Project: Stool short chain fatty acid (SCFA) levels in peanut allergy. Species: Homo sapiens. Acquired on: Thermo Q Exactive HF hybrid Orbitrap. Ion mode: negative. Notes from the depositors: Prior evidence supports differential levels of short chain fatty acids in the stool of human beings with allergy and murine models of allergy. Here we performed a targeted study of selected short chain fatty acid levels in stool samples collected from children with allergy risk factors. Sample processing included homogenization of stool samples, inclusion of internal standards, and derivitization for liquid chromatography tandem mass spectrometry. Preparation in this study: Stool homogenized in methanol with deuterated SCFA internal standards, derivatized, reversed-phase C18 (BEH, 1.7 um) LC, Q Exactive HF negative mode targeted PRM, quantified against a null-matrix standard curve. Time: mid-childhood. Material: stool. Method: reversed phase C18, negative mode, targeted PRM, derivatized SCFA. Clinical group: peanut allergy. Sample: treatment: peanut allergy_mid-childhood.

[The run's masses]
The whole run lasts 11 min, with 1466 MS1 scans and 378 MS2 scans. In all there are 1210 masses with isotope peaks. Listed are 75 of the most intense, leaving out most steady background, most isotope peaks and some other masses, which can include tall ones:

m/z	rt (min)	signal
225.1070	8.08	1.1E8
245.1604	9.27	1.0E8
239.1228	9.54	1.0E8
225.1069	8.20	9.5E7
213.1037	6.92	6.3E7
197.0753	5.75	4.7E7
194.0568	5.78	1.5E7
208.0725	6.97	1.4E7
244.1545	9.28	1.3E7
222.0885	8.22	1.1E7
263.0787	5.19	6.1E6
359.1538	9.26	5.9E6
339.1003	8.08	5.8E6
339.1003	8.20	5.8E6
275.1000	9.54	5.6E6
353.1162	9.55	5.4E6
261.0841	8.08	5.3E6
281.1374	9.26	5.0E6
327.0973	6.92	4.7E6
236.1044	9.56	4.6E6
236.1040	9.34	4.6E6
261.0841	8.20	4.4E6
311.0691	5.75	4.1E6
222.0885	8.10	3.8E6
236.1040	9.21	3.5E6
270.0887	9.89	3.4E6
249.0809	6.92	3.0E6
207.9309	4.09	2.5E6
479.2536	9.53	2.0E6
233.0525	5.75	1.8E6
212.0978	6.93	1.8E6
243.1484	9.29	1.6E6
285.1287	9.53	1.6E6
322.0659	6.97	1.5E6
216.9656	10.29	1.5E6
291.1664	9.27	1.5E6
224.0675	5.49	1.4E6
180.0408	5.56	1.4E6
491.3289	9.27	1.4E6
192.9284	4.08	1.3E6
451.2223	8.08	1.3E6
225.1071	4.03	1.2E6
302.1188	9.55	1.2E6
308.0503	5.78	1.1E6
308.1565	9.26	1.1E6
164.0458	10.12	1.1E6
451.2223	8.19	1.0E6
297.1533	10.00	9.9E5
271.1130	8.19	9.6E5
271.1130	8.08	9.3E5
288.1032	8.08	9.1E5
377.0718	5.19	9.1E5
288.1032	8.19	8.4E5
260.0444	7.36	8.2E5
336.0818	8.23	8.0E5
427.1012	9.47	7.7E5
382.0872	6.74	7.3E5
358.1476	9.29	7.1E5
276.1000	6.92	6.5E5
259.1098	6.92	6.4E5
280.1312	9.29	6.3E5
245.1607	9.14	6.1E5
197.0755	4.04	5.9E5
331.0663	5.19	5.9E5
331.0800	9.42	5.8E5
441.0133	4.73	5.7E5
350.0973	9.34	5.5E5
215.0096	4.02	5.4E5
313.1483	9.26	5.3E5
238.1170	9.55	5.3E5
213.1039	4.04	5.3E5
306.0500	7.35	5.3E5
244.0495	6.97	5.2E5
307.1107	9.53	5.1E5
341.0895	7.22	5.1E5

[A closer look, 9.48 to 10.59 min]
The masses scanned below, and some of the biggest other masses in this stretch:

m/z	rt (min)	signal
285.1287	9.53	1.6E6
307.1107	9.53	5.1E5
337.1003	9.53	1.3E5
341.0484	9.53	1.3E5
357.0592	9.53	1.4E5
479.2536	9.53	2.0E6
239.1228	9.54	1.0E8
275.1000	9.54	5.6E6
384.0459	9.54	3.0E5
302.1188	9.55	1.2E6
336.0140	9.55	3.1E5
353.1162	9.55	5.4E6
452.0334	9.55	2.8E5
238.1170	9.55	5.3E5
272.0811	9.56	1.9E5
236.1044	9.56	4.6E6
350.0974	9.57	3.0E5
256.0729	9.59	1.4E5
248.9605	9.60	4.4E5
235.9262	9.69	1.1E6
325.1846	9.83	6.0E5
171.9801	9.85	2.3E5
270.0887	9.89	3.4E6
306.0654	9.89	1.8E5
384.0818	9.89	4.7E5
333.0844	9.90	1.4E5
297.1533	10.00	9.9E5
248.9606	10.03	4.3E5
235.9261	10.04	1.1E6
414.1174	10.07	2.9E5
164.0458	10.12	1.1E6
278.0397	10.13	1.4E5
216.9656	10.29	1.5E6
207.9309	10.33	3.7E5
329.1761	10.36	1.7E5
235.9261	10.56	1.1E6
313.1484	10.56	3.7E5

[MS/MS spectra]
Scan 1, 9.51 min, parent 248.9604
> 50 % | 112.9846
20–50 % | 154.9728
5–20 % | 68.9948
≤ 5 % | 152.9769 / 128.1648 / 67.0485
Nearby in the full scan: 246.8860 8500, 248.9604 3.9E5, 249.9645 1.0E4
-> Reads as inorganic or metal-containing ion.

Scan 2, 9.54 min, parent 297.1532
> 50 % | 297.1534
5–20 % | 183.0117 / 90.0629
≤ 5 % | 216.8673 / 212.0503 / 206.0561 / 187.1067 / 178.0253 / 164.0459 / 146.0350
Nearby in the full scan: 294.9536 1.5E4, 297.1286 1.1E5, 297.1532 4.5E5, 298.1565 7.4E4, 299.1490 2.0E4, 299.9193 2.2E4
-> C16H25O3S-; most likely C16H26O3S as [M-H]-. No structure assigned. Likely class: Benzene and substituted derivatives. A better scan would help confirm this.
Structure candidates for C16H26O3S [M-H]-, most likely first:
  17% 4-decan-3-ylbenzenesulfonic acid, CCCCCCCC(CC)c1ccc(S(=O)(=O)O)cc1
  6% 4-decan-2-ylbenzenesulfonic acid, CCCCCCCCC(C)c1ccc(S(=O)(=O)O)cc1
  4% 4-decylbenzenesulfonic acid, CCCCCCCCCCc1ccc(S(=O)(=O)O)cc1
  4% 4-decan-5-ylbenzenesulfonic acid, CCCCCC(CCCC)c1ccc(S(=O)(=O)O)cc1
  3% C10-LAS, CCCCCCC(CCC)c1ccc(S(=O)(=O)O)cc1
  66% none of these
Peak assignments:
  183.0117 = C8H7O3S-
  297.1534 = C16H25O3S- precursor

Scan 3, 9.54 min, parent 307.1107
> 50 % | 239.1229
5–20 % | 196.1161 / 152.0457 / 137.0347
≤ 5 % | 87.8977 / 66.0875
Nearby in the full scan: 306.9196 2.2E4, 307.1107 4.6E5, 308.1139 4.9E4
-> No annotation.

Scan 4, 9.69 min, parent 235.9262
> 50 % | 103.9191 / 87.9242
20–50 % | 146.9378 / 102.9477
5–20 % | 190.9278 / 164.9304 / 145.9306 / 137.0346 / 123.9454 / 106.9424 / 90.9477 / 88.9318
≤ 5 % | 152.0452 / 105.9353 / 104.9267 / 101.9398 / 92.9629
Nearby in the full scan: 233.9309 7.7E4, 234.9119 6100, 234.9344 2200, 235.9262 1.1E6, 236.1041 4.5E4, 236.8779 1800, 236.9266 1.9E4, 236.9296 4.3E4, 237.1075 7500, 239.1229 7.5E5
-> Reads as inorganic or metal-containing ion.

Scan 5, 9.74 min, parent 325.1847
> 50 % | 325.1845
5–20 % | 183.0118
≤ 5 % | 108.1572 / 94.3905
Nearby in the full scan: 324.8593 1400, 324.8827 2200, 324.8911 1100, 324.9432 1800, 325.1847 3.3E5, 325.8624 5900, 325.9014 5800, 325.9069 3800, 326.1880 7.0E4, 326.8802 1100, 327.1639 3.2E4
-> Tentatively Dodecylbenzenesulfonic acid, CCCCCCCCCCCCc1ccc(S(=O)(=O)O)cc1 or a related isomer (C18H30O3S, [M-H]-). A better scan would help confirm this.
Structure candidates for C18H30O3S [M-H]-, most likely first:
  43% Dodecylbenzenesulfonic acid, CCCCCCCCCCCCc1ccc(S(=O)(=O)O)cc1
  9% 4-dodecan-3-ylbenzenesulfonic acid, CCCCCCCCCC(CC)c1ccc(S(=O)(=O)O)cc1
  3% 2-dodecylbenzenesulfonic acid, CCCCCCCCCCCCc1ccccc1S(=O)(=O)O
  3% 3-dodecylbenzenesulfonic acid, CCCCCCCCCCCCc1cccc(S(=O)(=O)O)c1
  42% none of these
Peak assignments:
  183.0118 = C8H7O3S-
  325.1845 = C18H29O3S- precursor

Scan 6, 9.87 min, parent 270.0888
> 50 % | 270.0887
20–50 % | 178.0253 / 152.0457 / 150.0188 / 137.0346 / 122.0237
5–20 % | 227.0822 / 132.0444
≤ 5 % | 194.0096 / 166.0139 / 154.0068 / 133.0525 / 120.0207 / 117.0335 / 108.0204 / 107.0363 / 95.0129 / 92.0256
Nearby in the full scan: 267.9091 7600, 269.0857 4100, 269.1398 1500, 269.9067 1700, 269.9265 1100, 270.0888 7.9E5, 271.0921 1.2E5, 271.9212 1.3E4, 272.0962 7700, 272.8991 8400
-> Likely N'-(4-nitrophenyl)-2-phenylacetohydrazide, O=C(Cc1ccccc1)NNc1ccc([N+](=O)[O-])cc1 (C14H13N3O3, [M-H]-).
Structure candidates for C14H13N3O3 [M-H]-, most likely first:
  74% N'-(4-nitrophenyl)-2-phenylacetohydrazide, O=C(Cc1ccccc1)NNc1ccc([N+](=O)[O-])cc1
  26% none of these
Peak assignments:
  92.0256 = C4H2N3-
  108.0204 = C4H2N3O-
  117.0335 = C8H5O- from *C(=O)Cc1ccccc1
  122.0237 = C6H4NO2- from *c1ccc([N+](=O)[O-])cc1
  132.0444 = C8H6NO- from *NC(=O)Cc1ccccc1
  137.0346 = C6H5N2O2- from *Nc1ccc([N+](=O)[O-])cc1
  150.0188 = C7H4NO3-
  152.0457 = C6H6N3O2- from *NNc1ccc([N+](=O)[O-])cc1
  178.0253 = C7H4N3O3- from *C(=O)NNc1ccc([N+](=O)[O-])cc1
  227.0822 = C13H11N2O2- (HNCO lost)
  270.0887 = C14H12N3O3- precursor

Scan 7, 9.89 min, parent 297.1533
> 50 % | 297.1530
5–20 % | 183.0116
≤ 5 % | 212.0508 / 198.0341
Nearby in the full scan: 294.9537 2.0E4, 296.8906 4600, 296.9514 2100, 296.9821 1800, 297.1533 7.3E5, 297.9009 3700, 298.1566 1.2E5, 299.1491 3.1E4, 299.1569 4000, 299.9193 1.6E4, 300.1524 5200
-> Tentatively C10-LAS, CCCCCCC(CCC)c1ccc(S(=O)(=O)O)cc1 or a related isomer (C16H26O3S, [M-H]-).
Peak assignments:
  183.0116 = C8H7O3S-
  297.1530 = C16H25O3S- precursor

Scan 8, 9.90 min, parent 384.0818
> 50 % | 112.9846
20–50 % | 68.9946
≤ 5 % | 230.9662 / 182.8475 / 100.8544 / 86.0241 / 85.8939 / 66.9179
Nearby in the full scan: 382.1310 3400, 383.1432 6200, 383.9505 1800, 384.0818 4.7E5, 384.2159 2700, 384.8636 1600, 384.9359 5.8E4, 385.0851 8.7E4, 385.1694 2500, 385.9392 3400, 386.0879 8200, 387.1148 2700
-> Appears at about the same time as scan 6, and the two masses fit one molecule, C14H13N3O3, as [M-H]- there and [M+CF3COO]- here. From this scan alone: Reads as inorganic or metal-containing ion.

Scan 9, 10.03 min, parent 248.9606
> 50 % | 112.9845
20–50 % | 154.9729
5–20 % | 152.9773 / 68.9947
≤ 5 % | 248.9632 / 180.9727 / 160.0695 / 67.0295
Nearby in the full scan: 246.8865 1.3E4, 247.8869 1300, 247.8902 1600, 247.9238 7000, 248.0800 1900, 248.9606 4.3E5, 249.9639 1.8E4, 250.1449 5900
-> Reads as inorganic or metal-containing ion.

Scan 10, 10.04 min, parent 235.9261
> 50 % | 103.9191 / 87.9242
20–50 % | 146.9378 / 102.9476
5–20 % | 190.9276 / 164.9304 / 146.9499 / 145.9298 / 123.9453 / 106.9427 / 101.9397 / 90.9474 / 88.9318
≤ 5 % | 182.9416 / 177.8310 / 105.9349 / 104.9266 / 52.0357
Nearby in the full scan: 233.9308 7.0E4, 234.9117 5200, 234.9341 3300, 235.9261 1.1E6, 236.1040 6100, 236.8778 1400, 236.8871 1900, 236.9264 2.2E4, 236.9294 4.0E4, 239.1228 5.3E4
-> Reads as inorganic or metal-containing ion.

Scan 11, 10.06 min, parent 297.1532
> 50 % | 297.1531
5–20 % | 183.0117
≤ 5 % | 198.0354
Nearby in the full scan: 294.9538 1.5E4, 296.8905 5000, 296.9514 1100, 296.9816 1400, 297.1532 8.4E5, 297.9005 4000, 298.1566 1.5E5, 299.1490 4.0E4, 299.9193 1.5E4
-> C16H25O3S-; most likely C16H26O3S as [M-H]-. No structure assigned. Likely class: Benzene and substituted derivatives.
Structure candidates for C16H26O3S [M-H]-, most likely first:
  19% 4-decan-3-ylbenzenesulfonic acid, CCCCCCCC(CC)c1ccc(S(=O)(=O)O)cc1
  7% 4-decan-2-ylbenzenesulfonic acid, CCCCCCCCC(C)c1ccc(S(=O)(=O)O)cc1
  5% 4-decylbenzenesulfonic acid, CCCCCCCCCCc1ccc(S(=O)(=O)O)cc1
  4% 4-decan-5-ylbenzenesulfonic acid, CCCCCC(CCCC)c1ccc(S(=O)(=O)O)cc1
  4% C10-LAS, CCCCCCC(CCC)c1ccc(S(=O)(=O)O)cc1
  61% none of these
Peak assignments:
  183.0117 = C8H7O3S-
  198.0354 = C9H10O3S-•
  297.1531 = C16H25O3S- precursor

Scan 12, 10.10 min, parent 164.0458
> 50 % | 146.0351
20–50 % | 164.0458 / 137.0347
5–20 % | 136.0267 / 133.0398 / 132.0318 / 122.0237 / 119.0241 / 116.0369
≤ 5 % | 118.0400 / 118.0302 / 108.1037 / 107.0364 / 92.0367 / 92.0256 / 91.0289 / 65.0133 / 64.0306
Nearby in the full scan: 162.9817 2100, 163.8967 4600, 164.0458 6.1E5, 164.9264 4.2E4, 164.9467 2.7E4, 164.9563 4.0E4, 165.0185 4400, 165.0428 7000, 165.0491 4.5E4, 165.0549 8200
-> Ion formula probably C7H6N3O2-.
Peak assignments:
  122.0237 = C6H4NO2- (CH2N2 lost)
  137.0347 = C6H5N2O2- (HCN lost)
  146.0351 = C7H4N3O- (H2O lost)
  164.0458 = C7H6N3O2- precursor

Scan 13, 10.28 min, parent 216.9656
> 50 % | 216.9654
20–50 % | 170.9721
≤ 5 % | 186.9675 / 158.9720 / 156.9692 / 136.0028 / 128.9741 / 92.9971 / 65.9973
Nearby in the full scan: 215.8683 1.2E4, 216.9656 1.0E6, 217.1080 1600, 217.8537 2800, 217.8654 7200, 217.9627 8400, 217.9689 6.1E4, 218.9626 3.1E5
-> C6H2ClN2O5-; most likely C6H3ClN2O5 as [M-H]-. No structure assigned.

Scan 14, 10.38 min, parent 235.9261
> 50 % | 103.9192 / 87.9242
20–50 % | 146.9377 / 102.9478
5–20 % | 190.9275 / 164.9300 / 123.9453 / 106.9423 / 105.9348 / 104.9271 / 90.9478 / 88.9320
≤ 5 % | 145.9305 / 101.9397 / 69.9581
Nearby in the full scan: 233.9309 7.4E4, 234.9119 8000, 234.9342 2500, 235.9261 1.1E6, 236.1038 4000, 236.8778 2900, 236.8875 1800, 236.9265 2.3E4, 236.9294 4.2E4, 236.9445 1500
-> Reads as inorganic or metal-containing ion.

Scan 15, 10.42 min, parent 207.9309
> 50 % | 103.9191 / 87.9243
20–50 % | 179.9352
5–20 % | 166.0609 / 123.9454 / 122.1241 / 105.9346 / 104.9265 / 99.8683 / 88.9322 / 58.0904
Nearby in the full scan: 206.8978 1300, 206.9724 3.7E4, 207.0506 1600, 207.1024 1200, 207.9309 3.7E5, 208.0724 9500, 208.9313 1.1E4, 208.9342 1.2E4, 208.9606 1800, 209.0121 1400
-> Reads as inorganic or metal-containing ion.

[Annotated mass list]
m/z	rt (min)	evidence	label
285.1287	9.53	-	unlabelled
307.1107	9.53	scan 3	unlabelled
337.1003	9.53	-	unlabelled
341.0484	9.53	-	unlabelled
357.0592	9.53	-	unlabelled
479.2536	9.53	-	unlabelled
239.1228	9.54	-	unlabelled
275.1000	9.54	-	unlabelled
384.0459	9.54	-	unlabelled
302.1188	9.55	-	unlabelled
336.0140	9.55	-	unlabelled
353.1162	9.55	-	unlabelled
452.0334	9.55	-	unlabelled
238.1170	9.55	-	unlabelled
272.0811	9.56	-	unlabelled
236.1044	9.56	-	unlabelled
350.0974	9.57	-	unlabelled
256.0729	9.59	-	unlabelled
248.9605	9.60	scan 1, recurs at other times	probably an inorganic or metal-containing ion (perhaps background, or a peak's tail)
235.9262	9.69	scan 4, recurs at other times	probably an inorganic or metal-containing ion (perhaps background, or a peak's tail)
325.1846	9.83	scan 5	tentatively Dodecylbenzenesulfonic acid or an isomer, C18H30O3S [M-H]-, usually a lab contaminant
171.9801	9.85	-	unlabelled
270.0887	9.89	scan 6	likely N'-(4-nitrophenyl)-2-phenylacetohydrazide, C14H13N3O3 [M-H]-
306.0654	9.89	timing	probably [M+Cl]- of the molecule that gives 270.0887 (likely N'-(4-nitrophenyl)-2-phenylacetohydrazide)
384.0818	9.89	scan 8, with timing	probably [M+CF3COO]- of the molecule that gives 270.0887 (likely N'-(4-nitrophenyl)-2-phenylacetohydrazide)
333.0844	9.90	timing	probably [M+NO3]- of the molecule that gives 270.0887 (likely N'-(4-nitrophenyl)-2-phenylacetohydrazide)
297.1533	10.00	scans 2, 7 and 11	tentatively C10-LAS or an isomer, C16H26O3S [M-H]-, usually a lab contaminant
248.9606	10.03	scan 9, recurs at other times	probably an inorganic or metal-containing ion (perhaps background, or a peak's tail)
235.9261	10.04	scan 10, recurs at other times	probably an inorganic or metal-containing ion (perhaps background, or a peak's tail)
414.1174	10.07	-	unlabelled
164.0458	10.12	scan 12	tentatively C7H6N3O2-
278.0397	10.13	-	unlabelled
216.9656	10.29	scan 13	probably C6H3ClN2O5 [M-H]-
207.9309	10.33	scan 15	probably an inorganic or metal-containing ion
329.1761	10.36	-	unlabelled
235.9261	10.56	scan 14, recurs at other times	probably an inorganic or metal-containing ion (perhaps background, or a peak's tail)
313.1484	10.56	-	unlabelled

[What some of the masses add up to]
- At 9.89 min, 4 masses probably come from one molecule, likely N'-(4-nitrophenyl)-2-phenylacetohydrazide (C14H13N3O3): 270.0887 [M-H]-, 306.0654 [M+Cl]-, 333.0844 [M+NO3]- and 384.0818 [M+CF3COO]-.